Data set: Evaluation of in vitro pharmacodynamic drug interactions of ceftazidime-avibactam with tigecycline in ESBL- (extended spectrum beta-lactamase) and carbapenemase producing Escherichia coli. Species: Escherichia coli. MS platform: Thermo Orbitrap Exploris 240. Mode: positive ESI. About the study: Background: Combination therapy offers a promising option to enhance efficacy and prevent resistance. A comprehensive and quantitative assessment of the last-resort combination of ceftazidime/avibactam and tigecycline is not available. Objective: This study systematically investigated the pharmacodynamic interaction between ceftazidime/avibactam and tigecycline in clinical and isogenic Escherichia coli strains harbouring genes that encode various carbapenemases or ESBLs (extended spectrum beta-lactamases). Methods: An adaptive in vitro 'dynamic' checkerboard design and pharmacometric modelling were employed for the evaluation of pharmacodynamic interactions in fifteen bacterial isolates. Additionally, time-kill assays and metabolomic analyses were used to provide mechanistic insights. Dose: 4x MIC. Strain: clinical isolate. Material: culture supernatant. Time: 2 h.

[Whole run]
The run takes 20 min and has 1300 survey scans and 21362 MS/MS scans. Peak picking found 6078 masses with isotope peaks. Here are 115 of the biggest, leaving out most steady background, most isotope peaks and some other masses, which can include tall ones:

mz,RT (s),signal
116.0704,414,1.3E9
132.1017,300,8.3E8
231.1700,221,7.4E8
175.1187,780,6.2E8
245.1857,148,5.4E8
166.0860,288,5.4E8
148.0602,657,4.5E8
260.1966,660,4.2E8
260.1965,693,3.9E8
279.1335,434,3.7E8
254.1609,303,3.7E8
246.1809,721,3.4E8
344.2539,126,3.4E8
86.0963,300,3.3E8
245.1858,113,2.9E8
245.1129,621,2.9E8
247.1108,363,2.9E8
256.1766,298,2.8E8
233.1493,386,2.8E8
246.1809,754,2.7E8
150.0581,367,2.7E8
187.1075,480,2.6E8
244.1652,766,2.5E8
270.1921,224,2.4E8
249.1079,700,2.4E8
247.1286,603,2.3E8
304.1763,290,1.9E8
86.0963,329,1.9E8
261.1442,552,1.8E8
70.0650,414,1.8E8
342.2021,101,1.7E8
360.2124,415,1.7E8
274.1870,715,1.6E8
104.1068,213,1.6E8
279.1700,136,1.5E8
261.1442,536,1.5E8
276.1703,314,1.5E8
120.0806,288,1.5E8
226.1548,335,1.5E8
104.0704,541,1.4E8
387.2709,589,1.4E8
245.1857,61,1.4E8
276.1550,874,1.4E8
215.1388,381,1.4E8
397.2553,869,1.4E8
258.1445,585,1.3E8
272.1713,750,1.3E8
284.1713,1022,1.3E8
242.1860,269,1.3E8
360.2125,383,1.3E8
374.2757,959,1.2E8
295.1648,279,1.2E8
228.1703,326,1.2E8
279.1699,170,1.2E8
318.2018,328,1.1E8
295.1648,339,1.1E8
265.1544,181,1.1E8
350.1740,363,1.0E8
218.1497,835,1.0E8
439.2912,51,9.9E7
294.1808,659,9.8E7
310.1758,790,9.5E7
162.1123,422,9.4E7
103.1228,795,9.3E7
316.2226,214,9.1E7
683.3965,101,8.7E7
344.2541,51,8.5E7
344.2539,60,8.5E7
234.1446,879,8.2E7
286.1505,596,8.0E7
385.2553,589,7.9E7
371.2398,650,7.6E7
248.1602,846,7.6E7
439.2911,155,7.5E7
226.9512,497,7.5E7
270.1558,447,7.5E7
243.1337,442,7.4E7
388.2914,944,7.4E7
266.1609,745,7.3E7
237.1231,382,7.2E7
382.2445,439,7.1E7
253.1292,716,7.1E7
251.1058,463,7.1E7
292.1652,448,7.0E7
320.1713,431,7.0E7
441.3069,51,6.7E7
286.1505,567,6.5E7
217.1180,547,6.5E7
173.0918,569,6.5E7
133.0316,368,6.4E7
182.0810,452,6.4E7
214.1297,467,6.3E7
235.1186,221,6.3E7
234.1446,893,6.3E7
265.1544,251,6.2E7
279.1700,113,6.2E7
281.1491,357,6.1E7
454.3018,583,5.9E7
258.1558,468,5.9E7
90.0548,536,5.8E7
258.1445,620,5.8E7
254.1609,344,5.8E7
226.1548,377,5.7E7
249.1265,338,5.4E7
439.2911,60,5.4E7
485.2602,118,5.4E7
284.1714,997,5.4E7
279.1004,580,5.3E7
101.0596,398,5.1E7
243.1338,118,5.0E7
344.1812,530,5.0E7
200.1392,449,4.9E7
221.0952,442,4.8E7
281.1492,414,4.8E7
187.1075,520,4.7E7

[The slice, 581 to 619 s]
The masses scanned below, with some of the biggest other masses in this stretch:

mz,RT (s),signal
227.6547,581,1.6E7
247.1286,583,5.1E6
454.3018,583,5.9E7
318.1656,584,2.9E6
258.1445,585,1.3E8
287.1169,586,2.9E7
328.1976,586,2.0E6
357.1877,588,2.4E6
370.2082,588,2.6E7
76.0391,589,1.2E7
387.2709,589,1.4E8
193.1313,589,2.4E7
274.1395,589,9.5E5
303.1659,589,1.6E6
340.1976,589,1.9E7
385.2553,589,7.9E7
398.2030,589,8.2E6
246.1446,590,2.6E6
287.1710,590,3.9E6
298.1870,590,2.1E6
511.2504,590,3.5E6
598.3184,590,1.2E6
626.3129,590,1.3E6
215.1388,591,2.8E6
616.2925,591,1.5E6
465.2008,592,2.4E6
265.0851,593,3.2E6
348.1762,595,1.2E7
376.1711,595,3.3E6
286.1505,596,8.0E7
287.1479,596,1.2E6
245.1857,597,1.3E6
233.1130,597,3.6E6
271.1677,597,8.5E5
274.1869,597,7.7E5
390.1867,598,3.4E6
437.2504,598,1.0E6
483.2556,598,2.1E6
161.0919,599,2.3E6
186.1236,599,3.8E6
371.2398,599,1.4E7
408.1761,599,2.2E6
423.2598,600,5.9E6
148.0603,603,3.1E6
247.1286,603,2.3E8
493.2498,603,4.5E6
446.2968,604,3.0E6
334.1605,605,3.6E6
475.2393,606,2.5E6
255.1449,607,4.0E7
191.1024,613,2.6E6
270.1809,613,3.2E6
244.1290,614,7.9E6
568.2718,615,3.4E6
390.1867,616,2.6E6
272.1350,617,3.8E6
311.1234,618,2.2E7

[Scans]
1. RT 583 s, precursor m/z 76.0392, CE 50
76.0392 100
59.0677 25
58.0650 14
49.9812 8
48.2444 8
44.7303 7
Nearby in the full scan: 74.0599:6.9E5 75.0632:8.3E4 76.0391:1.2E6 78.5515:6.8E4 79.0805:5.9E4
Best ion formula, uncertain: C2H6NO2+.

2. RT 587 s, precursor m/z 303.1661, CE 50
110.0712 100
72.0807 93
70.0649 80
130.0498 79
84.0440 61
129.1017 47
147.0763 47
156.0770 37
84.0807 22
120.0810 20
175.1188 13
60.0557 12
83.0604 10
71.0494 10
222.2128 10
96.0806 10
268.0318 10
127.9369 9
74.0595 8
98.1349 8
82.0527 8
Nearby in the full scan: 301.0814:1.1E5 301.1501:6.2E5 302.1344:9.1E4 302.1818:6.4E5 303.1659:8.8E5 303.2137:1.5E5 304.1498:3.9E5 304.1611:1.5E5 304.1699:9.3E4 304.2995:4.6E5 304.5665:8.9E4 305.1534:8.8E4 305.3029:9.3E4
C12H23N4O5+; most likely C12H22N4O5 as [M+H]+. No structure assigned. Confidence 0.98.
Ranked candidates for C12H22N4O5 [M+H]+: Gly-Val-Gln, CC(C)C(NC(=O)CN)C(=O)NC(CCC(N)=O)C(=O)O 0.34; Val-Gly-Gln, CC(C)C(N)C(=O)NCC(=O)NC(CCC(N)=O)C(=O)O 0.05; none of these 0.61
Peaks: 175.1188 = C6H15N4O2+; 156.0770 = C6H10N3O2+; 147.0763 = C5H11N2O3+; 130.0498 = C5H8NO3+; 129.1017 = C6H13N2O+; 120.0810 = C8H10N+; 110.0712 = C5H8N3+; 96.0806 = C6H10N+; 84.0807 = C5H10N+; 84.0440 = C4H6NO+; 83.0604 = C4H7N2+; 74.0595 = C3H8NO+; 72.0807 = C4H10N+; 71.0494 = C4H7O+; 70.0649 = C4H8N+

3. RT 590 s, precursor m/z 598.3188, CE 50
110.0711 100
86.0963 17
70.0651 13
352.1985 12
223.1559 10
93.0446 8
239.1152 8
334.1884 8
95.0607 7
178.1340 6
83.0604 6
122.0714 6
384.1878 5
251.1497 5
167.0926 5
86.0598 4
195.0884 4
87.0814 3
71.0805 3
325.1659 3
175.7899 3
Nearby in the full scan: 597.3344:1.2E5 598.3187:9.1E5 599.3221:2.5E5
C26H44N7O9+; most likely C26H43N7O9 as [M+H]+. No structure assigned. Confidence 0.99.
Peaks: 384.1878 = C16H26N5O6+; 352.1985 = C16H26N5O4+; 223.1559 = C11H19N4O+; 195.0884 = C8H11N4O2+; 178.1340 = C10H16N3+; 167.0926 = C7H11N4O+; 122.0714 = C6H8N3+; 110.0711 = C5H8N3+; 95.0607 = C5H7N2+; 93.0446 = C5H5N2+; 86.0963 = C5H12N+; 86.0598 = C4H8NO+; 83.0604 = C4H7N2+; 70.0651 = C4H8N+

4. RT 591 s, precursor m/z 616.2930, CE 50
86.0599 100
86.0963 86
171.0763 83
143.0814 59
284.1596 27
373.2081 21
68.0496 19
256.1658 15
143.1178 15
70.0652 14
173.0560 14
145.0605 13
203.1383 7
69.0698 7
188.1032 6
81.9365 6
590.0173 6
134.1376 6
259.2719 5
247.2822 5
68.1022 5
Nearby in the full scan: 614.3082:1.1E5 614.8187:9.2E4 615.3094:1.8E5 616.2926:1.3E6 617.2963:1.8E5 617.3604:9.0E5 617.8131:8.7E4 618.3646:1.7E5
C25H42N7O11+; most likely C25H41N7O11 as [M+H]+. No structure assigned. Confidence 0.96. Class: Carboxylic acids and derivatives.
Peaks: 373.2081 = C16H29N4O6+; 284.1596 = C13H22N3O4+; 256.1658 = C12H22N3O3+; 203.1383 = C9H19N2O3+; 188.1032 = C7H14N3O3+; 171.0763 = C7H11N2O3+; 145.0605 = C5H9N2O3+; 143.1178 = C7H15N2O+; 143.0814 = C6H11N2O2+; 86.0963 = C5H12N+; 86.0599 = C4H8NO+; 70.0652 = C4H8N+; 69.0698 = C5H9+; 68.0496 = C4H6N+

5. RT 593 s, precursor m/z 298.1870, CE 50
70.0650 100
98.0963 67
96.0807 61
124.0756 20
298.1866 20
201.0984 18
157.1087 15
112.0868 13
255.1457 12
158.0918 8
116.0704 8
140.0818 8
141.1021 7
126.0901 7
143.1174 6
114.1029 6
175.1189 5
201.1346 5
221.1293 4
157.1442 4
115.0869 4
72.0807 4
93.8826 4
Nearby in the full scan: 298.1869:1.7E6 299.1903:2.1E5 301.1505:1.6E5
The ion is C13H24N5O3+. Confidence 0.97. Class: Carboxylic acids and derivatives.
Peaks: 298.1866 = precursor; 255.1457 = C11H19N4O3+; 201.1346 = C8H17N4O2+; 201.0984 = C7H13N4O3+; 175.1189 = C6H15N4O2+; 158.0918 = C6H12N3O2+; 157.1442 = C7H17N4+; 157.1087 = C6H13N4O+; 143.1174 = C7H15N2O+; 141.1021 = C7H13N2O+; 140.0818 = C6H10N3O+; 124.0756 = C7H10NO+; 116.0704 = C5H10NO2+; 115.0869 = C5H11N2O+; 114.1029 = C5H12N3+; 112.0868 = C5H10N3+; 98.0963 = C6H12N+; 96.0807 = C6H10N+; 72.0807 = C4H10N+; 70.0650 = C4H8N+

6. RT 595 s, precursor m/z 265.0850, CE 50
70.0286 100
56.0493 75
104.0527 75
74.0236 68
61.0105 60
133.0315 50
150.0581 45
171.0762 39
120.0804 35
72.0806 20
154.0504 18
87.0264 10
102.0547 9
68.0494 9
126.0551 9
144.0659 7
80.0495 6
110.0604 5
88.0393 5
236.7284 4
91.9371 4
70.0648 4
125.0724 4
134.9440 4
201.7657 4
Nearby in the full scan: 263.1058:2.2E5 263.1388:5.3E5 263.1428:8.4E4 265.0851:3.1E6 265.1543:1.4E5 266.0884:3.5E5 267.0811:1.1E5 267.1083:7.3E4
The ion is C9H17N2O5S+. Confidence 1.00. Class: Peptidomimetics.
Peaks: 171.0762 = C7H11N2O3+; 154.0504 = C7H8NO3+; 150.0581 = C5H12NO2S+; 144.0659 = C6H10NO3+; 133.0315 = C5H9O2S+; 126.0551 = C6H8NO2+; 120.0804 = C8H10N+; 110.0604 = C6H8NO+; 104.0527 = C4H10NS+; 102.0547 = C4H8NO2+; 88.0393 = C3H6NO2+; 87.0264 = C4H7S+; 80.0495 = C5H6N+; 74.0236 = C2H4NO2+; 72.0806 = C4H10N+; 70.0286 = C3H4NO+; 68.0494 = C4H6N+; 61.0105 = C2H5S+; 56.0493 = C3H6N+

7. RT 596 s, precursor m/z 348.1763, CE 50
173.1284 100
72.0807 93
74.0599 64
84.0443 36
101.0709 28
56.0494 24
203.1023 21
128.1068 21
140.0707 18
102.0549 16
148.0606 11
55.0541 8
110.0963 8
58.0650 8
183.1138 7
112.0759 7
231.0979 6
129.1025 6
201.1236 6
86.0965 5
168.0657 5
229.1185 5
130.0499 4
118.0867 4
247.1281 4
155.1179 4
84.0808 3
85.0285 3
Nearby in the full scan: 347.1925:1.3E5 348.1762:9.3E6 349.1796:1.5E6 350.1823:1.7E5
C14H26N3O7+; most likely C14H25N3O7 as [M+H]+. No structure assigned. Confidence 1.00.
Ranked candidates for C14H25N3O7 [M+H]+: Thr-Val-Glu, CC(C)C(NC(=O)C(N)C(C)O)C(=O)NC(CCC(=O)O)C(=O)O 0.43; none of these 0.57
Peaks: 231.0979 = C9H15N2O5+; 229.1185 = C10H17N2O4+; 203.1023 = C8H15N2O4+; 201.1236 = C9H17N2O3+; 173.1284 = C8H17N2O2+; 168.0657 = C8H10NO3+; 148.0606 = C5H10NO4+; 140.0707 = C7H10NO2+; 130.0499 = C5H8NO3+; 129.1025 = C6H13N2O+; 128.1068 = C7H14NO+; 112.0759 = C6H10NO+; 110.0963 = C7H12N+; 102.0549 = C4H8NO2+; 101.0709 = C4H9N2O+; 86.0965 = C5H12N+; 84.0443 = C4H6NO+; 74.0599 = C3H8NO+; 72.0807 = C4H10N+; 58.0650 = C3H8N+; 56.0494 = C3H6N+; 55.0541 = C4H7+

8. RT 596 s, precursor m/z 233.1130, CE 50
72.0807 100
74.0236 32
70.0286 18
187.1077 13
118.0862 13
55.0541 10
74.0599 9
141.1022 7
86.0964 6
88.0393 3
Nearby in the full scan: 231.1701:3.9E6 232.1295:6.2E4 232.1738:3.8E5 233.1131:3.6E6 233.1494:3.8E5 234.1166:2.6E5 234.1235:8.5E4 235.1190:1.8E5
C9H16N2O5, [M+H]+: Aspartyl-Valine or an isomer (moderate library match). O=C(O)C(NC(=O)C(N)CC(=O)O)C(C)C.
Peaks: 187.1077 = C8H15N2O3+; 141.1022 = C7H13N2O+; 118.0862 = C5H12NO2+; 74.0236 = C2H4NO2+; 72.0807 = C4H10N+; 70.0286 = C3H4NO+

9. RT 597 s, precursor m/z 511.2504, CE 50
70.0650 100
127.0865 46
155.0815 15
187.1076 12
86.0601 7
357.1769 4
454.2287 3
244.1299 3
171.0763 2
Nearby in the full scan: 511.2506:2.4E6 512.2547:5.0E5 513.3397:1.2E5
[M+H]+ of C22H34N6O8; a weak lead is CC(NC(=O)C1CCCN1C(=O)CNC(=O)C1CC(O)CN1C(=O)C1CCCN1C(=O)CN)C(=O)O or something close to it. Confidence 0.54. Class: Polypeptides.
Peaks: 187.1076 = C8H15N2O3+; 155.0815 = C7H11N2O2+; 127.0865 = C6H11N2O+; 86.0601 = C4H8NO+; 70.0650 = C4H8N+

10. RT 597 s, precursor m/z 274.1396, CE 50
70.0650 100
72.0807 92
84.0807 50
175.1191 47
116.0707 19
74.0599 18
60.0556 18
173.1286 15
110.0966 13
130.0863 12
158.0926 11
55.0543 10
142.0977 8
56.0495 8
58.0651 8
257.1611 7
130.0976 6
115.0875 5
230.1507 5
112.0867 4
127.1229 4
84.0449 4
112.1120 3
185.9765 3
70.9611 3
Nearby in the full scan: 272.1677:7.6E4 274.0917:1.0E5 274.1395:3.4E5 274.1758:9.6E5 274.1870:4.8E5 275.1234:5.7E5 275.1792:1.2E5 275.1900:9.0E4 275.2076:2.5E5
C11H20N3O5+; most likely C11H19N3O5 as [M+H]+. No structure assigned. Confidence 0.97.
Peaks: 230.1507 = C10H20N3O3+; 173.1286 = C8H17N2O2+; 158.0926 = C6H12N3O2+; 142.0977 = C6H12N3O+; 130.0976 = C5H12N3O+; 130.0863 = C6H12NO2+; 116.0707 = C5H10NO2+; 115.0875 = C5H11N2O+; 112.0867 = C5H10N3+; 110.0966 = C7H12N+; 84.0807 = C5H10N+; 74.0599 = C3H8NO+; 72.0807 = C4H10N+; 70.0650 = C4H8N+; 58.0651 = C3H8N+; 56.0495 = C3H6N+; 55.0543 = C4H7+

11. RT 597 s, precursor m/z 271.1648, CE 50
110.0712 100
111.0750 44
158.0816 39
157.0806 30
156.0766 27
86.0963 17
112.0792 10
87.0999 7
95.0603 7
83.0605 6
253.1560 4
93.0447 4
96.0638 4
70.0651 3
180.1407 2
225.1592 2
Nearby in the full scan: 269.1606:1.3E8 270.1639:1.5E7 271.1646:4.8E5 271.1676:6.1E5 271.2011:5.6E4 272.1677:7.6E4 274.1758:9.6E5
Best ion formula, uncertain: C13H23N2O4+. The call may need more than this one scan.

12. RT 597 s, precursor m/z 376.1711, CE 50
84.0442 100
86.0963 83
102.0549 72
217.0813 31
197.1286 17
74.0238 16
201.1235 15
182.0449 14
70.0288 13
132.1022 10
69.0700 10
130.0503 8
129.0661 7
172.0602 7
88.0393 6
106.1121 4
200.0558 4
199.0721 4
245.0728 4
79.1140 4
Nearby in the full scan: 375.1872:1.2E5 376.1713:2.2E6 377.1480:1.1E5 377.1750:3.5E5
[M+H]+ of C15H25N3O8; a weak lead is Leu-Glu-Asp, CC(C)CC(N)C(=O)NC(CCC(=O)O)C(=O)NC(CC(=O)O)C(=O)O or something close to it. Confidence 0.51. Class: Polypeptides.
Peaks: 217.0813 = C8H13N2O5+; 201.1235 = C9H17N2O3+; 200.0558 = C8H10NO5+; 199.0721 = C8H11N2O4+; 197.1286 = C10H17N2O2+; 182.0449 = C8H8NO4+; 172.0602 = C7H10NO4+; 132.1022 = C6H14NO2+; 130.0503 = C5H8NO3+; 129.0661 = C5H9N2O2+; 102.0549 = C4H8NO2+; 88.0393 = C3H6NO2+; 86.0963 = C5H12N+; 84.0442 = C4H6NO+; 74.0238 = C2H4NO2+; 70.0288 = C3H4NO+; 69.0700 = C5H9+

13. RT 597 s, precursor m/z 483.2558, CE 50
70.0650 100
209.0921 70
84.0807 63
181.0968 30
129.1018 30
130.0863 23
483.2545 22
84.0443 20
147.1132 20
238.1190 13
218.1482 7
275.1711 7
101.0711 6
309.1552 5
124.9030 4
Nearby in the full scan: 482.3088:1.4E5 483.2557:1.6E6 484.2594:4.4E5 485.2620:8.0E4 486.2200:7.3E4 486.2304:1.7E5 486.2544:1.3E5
C21H35N6O7+; most likely C21H34N6O7 as [M+H]+. No structure assigned. Confidence 0.96. Class: Polypeptides.
Ranked candidates for C21H34N6O7 [M+H]+: CC(NC(=O)CNC(=O)C1CCCN1C(=O)C1CCC(=O)N1)C(=O)NC(CCCCN)C(=O)O (in silico) 0.21; none of these 0.79
Peaks: 483.2545 = precursor; 309.1552 = C14H21N4O4+; 275.1711 = C11H23N4O4+; 238.1190 = C11H16N3O3+; 209.0921 = C10H13N2O3+; 181.0968 = C9H13N2O2+; 147.1132 = C6H15N2O2+; 130.0863 = C6H12NO2+; 129.1018 = C6H13N2O+; 101.0711 = C4H9N2O+; 84.0807 = C5H10N+; 84.0443 = C4H6NO+; 70.0650 = C4H8N+

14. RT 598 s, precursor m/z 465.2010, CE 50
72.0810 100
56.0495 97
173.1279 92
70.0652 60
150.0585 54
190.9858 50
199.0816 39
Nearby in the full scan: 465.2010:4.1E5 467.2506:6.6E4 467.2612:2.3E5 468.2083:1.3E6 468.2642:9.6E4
The ion is C18H33N4O8S+. Confidence 0.98. Class: Carboxylic acids and derivatives. A better scan would help confirm this.
Peaks: 190.9858 = C2H7O8S+; 173.1279 = C8H17N2O2+; 150.0585 = C5H12NO2S+; 72.0810 = C4H10N+; 70.0652 = C4H8N+; 56.0495 = C3H6N+

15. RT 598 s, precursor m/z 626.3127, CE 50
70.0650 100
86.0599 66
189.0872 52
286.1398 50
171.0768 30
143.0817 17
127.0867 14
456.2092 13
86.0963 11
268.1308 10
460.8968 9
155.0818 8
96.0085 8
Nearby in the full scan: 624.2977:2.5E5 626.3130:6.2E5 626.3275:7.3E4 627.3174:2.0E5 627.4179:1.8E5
C27H44N7O10+; most likely C27H43N7O10 as [M+H]+. No structure assigned. Confidence 0.85. Class: Polypeptides.
Peaks: 456.2092 = C19H30N5O8+; 286.1398 = C12H20N3O5+; 268.1308 = C13H14N7+; 171.0768 = C7H11N2O3+; 155.0818 = C7H11N2O2+; 143.0817 = C6H11N2O2+; 127.0867 = C6H11N2O+; 96.0085 = C4H2NO2+; 86.0963 = C5H12N+; 86.0599 = C4H8NO+; 70.0650 = C4H8N+

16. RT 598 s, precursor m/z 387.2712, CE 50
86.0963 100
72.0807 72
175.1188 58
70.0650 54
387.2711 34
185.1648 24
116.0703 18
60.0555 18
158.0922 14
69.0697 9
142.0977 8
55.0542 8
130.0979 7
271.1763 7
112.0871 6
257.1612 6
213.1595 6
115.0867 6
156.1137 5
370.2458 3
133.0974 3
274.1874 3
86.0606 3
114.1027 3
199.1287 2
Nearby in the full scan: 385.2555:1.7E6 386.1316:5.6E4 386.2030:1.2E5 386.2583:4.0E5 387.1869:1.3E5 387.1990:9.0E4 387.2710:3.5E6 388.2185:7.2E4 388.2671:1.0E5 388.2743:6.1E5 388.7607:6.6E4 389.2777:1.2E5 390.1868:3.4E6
[M+H]+ of C17H34N6O4; a weak lead is VIR, CCC(C)C(NC(=O)C(N)C(C)C)C(=O)NC(CCCN=C(N)N)C(=O)O or something close to it. Confidence 0.52. Class: Polypeptides.
Ranked candidates for C17H34N6O4 [M+H]+: VIR, CCC(C)C(NC(=O)C(N)C(C)C)C(=O)NC(CCCN=C(N)N)C(=O)O 0.18; valylleucylarginine, CC(C)CC(NC(=O)C(N)C(C)C)C(=O)NC(CCCN=C(N)N)C(=O)O 0.10; none of these 0.72
Peaks: 387.2711 = precursor; 271.1763 = C12H23N4O3+; 257.1612 = C11H21N4O3+; 213.1595 = C11H21N2O2+; 185.1648 = C10H21N2O+; 175.1188 = C6H15N4O2+; 158.0922 = C6H12N3O2+; 156.1137 = C7H14N3O+; 142.0977 = C6H12N3O+; 130.0979 = C5H12N3O+; 116.0703 = C5H10NO2+; 115.0867 = C5H11N2O+; 112.0871 = C5H10N3+; 86.0963 = C5H12N+; 72.0807 = C4H10N+; 70.0650 = C4H8N+; 69.0697 = C5H9+; 55.0542 = C4H7+

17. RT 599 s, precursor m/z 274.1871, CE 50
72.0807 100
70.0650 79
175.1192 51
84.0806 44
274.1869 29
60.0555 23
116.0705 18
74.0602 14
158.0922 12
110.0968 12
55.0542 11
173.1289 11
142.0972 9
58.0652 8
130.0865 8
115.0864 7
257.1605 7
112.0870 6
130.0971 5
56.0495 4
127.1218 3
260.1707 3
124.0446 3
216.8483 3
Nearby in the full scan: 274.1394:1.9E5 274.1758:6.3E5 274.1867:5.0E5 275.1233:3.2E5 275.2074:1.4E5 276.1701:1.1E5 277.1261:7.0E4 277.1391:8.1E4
Level 3: C11H23N5O3 | [M+H]+ | Valylarginine or isomer | CC(C)C(N)C(=O)NC(CCCN=C(N)N)C(=O)O.
Peaks: 274.1869 = precursor; 257.1605 = C11H21N4O3+; 175.1192 = C6H15N4O2+; 158.0922 = C6H12N3O2+; 142.0972 = C6H12N3O+; 130.0971 = C5H12N3O+; 116.0705 = C5H10NO2+; 115.0864 = C5H11N2O+; 112.0870 = C5H10N3+; 84.0806 = C5H10N+; 72.0807 = C4H10N+; 70.0650 = C4H8N+; 55.0542 = C4H7+

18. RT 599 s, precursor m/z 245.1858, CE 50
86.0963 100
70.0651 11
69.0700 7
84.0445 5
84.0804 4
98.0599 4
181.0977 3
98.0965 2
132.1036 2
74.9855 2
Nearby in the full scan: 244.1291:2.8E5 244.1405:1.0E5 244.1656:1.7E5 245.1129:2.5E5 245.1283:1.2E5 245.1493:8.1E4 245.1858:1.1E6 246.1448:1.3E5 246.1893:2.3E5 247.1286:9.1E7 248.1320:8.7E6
[M+H]+ of C12H24N2O3; a weak lead is H-Leu-Ile-OH, CCC(C)C(NC(=O)C(N)CC(C)C)C(=O)O or something close to it. Confidence 0.57. Class: Carboxylic acids and derivatives.
Peaks: 86.0963 = C5H12N+; 84.0804 = C5H10N+; 84.0445 = C4H6NO+; 70.0651 = C4H8N+; 69.0700 = C5H9+

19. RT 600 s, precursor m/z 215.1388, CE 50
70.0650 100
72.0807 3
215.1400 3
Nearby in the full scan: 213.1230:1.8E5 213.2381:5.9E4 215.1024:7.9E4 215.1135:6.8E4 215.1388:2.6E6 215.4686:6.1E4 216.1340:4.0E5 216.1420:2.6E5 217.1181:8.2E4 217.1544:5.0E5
Likely H-Pro-Val-OH, CC(C)C(NC(=O)C1CCCN1)C(=O)O or a close isomer (C10H18N2O3, [M+H]+). Confidence 0.78. Class: Carboxylic acids and derivatives.
Peaks: 215.1400 = precursor; 70.0650 = C4H8N+

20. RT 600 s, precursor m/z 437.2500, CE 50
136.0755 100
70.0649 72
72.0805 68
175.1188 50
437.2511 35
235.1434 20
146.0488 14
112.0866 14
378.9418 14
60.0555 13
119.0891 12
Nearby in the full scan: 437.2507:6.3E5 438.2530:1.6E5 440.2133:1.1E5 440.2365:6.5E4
[M+H]+ of C20H32N6O5; a weak lead is Tyr-Val-Arg, CC(C)C(NC(=O)C(N)Cc1ccc(O)cc1)C(=O)NC(CCCN=C(N)N)C(=O)O or something close to it. Confidence 0.51.
Ranked candidates for C20H32N6O5 [M+H]+: Tyr-Val-Arg, CC(C)C(NC(=O)C(N)Cc1ccc(O)cc1)C(=O)NC(CCCN=C(N)N)C(=O)O 0.24; none of these 0.76
Peaks: 437.2511 = precursor; 235.1434 = C13H19N2O2+; 175.1188 = C6H15N4O2+; 136.0755 = C8H10NO+; 112.0866 = C5H10N3+; 72.0805 = C4H10N+; 70.0649 = C4H8N+

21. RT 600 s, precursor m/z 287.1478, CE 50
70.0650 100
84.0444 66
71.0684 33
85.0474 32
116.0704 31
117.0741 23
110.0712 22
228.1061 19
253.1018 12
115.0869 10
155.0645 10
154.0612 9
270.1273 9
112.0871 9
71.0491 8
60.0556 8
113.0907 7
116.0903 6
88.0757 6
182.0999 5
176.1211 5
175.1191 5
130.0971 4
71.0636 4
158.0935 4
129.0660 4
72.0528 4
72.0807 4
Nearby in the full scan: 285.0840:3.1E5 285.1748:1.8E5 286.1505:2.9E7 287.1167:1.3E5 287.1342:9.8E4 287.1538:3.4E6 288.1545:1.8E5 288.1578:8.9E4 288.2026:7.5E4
Low-mass fragments fit 154.0612 C6H8N3O2+, 116.0704 C5H10NO2+, 115.0869 C5H11N2O+, 112.0871 C5H10N3+, 110.0712 C5H8N3+, 88.0757 C4H10NO+, 84.0444 C4H6NO+, 71.0491 C4H7O+, 70.0650 C4H8N+. Commonly read as 110.0712 (histidine immonium), 84.0444 (glutamate or glutamine fragment), 70.0650 (proline immonium), though other structures fit. The spectrum may be mixed.

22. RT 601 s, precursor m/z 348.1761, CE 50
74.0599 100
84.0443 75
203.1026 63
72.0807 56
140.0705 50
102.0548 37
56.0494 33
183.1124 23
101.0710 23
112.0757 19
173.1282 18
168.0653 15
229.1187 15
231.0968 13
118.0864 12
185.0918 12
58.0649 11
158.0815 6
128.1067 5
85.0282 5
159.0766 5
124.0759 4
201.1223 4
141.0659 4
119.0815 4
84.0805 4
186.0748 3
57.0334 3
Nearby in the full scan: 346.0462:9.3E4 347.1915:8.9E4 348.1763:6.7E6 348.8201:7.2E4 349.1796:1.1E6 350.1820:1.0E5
[M+H]+ of C14H25N3O7; a weak lead is Thr-Val-Glu, CC(C)C(NC(=O)C(N)C(C)O)C(=O)NC(CCC(=O)O)C(=O)O or something close to it. Confidence 0.52.
Ranked candidates for C14H25N3O7 [M+H]+: Thr-Val-Glu, CC(C)C(NC(=O)C(N)C(C)O)C(=O)NC(CCC(=O)O)C(=O)O 0.43; none of these 0.57
Peaks: 231.0968 = C9H15N2O5+; 229.1187 = C10H17N2O4+; 203.1026 = C8H15N2O4+; 185.0918 = C8H13N2O3+; 183.1124 = C9H15N2O2+; 173.1282 = C8H17N2O2+; 168.0653 = C8H10NO3+; 159.0766 = C6H11N2O3+; 158.0815 = C7H12NO3+; 140.0705 = C7H10NO2+; 128.1067 = C7H14NO+; 124.0759 = C7H10NO+; 118.0864 = C5H12NO2+; 112.0757 = C6H10NO+; 102.0548 = C4H8NO2+; 101.0710 = C4H9N2O+; 85.0282 = C4H5O2+; 84.0443 = C4H6NO+; 74.0599 = C3H8NO+; 72.0807 = C4H10N+; 58.0649 = C3H8N+; 56.0494 = C3H6N+

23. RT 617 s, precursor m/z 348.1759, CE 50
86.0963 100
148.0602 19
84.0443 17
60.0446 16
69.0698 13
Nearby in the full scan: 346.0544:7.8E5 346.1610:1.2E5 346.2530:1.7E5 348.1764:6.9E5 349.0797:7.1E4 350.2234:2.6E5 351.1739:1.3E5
[M+H]+ of C14H25N3O7; a weak lead is Ile-Ser-Glu, CCC(C)C(N)C(=O)NC(CO)C(=O)NC(CCC(=O)O)C(=O)O or something close to it. Confidence 0.51. Class: Polypeptides.
Ranked candidates for C14H25N3O7 [M+H]+: Ile-Ser-Glu, CCC(C)C(N)C(=O)NC(CO)C(=O)NC(CCC(=O)O)C(=O)O 0.36; Ile-Glu-Ser, CCC(C)C(N)C(=O)NC(CCC(=O)O)C(=O)NC(CO)C(=O)O 0.03; none of these 0.61
Peaks: 148.0602 = C5H10NO4+; 86.0963 = C5H12N+; 84.0443 = C4H6NO+; 69.0698 = C5H9+; 60.0446 = C2H6NO+

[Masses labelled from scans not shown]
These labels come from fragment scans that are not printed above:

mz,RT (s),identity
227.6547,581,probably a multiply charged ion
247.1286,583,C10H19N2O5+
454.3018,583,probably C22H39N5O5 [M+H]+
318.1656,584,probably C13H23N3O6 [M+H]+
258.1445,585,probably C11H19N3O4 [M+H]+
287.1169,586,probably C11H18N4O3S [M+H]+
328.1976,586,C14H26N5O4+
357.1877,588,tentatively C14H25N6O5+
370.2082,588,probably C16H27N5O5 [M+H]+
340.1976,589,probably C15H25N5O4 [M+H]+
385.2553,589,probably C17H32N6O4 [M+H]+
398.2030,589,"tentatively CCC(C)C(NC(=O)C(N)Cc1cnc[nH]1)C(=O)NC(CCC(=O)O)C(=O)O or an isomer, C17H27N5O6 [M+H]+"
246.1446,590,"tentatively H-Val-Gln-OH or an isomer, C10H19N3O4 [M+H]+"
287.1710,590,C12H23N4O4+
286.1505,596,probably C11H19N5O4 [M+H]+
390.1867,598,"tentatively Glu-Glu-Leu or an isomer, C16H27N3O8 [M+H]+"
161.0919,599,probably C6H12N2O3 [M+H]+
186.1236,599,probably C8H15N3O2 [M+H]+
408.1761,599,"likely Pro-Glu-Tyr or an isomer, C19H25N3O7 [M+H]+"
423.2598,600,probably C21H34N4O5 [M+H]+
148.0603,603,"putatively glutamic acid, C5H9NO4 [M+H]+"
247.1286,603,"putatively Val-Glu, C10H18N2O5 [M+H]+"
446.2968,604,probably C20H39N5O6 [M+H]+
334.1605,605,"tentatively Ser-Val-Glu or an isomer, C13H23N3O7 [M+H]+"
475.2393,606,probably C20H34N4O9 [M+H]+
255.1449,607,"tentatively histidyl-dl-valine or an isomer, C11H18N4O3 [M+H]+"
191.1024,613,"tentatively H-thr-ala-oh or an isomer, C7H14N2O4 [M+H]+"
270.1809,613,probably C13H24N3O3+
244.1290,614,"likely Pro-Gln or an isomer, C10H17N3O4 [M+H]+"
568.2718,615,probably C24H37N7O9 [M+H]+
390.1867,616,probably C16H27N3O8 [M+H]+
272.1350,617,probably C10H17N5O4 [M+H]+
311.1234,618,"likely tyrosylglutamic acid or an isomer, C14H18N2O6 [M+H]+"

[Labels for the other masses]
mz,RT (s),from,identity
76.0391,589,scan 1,tentatively C2H6NO2+
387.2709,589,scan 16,"tentatively VIR or an isomer, C17H34N6O4 [M+H]+"
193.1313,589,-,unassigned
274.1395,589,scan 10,probably C11H19N3O5 [M+H]+
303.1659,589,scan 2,probably C12H22N4O5 [M+H]+
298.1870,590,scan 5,C13H24N5O3+
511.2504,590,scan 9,"tentatively CC(NC(=O)C1CCCN1C(=O)CNC(=O)C1CC(O)CN1C(=O)C1CCCN1C(=O)CN)C(=O)O or an isomer, C22H34N6O8 [M+H]+"
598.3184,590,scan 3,probably C26H43N7O9 [M+H]+
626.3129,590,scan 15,probably C27H43N7O10 [M+H]+
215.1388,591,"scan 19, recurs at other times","likely H-Pro-Val-OH or an isomer, C10H18N2O3 [M+H]+ (perhaps background, or a peak's tail)"
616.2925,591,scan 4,probably C25H41N7O11 [M+H]+
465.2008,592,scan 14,probably C18H33N4O8S+
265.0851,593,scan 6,C9H17N2O5S+
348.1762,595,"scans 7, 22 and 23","tentatively Thr-Val-Glu or an isomer, C14H25N3O7 [M+H]+"
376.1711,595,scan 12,"tentatively Leu-Glu-Asp or an isomer, C15H25N3O8 [M+H]+"
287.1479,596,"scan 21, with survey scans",probably an isotope peak of 286.1505
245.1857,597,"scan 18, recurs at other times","tentatively H-Leu-Ile-OH or an isomer, C12H24N2O3 [M+H]+ (perhaps background, or a peak's tail)"
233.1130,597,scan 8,"tentatively Aspartyl-Valine or an isomer, C9H16N2O5 [M+H]+"
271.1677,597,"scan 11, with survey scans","probably an isotope peak of 269.1605, and not the ion that its scan alone suggests"
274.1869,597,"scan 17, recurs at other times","tentatively Valylarginine or an isomer, C11H23N5O3 [M+H]+ (perhaps background, or a peak's tail)"
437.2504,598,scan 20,"tentatively Tyr-Val-Arg or an isomer, C20H32N6O5 [M+H]+"
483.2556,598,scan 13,probably C21H34N6O7 [M+H]+
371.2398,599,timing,probably [2M+H]+ of the molecule that gives 186.1236 (C8H15N3O2)
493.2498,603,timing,probably [2M+H]+ of the molecule that gives 247.1286 (putatively Val-Glu)

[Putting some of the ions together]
- At 599 s, 2 masses probably come from one molecule, C8H15N3O2: 186.1236 [M+H]+ and 371.2398 [2M+H]+.
- At 603 s, 2 masses probably come from one molecule, putatively Val-Glu (C10H18N2O5): 247.1286 [M+H]+ and 493.2498 [2M+H]+.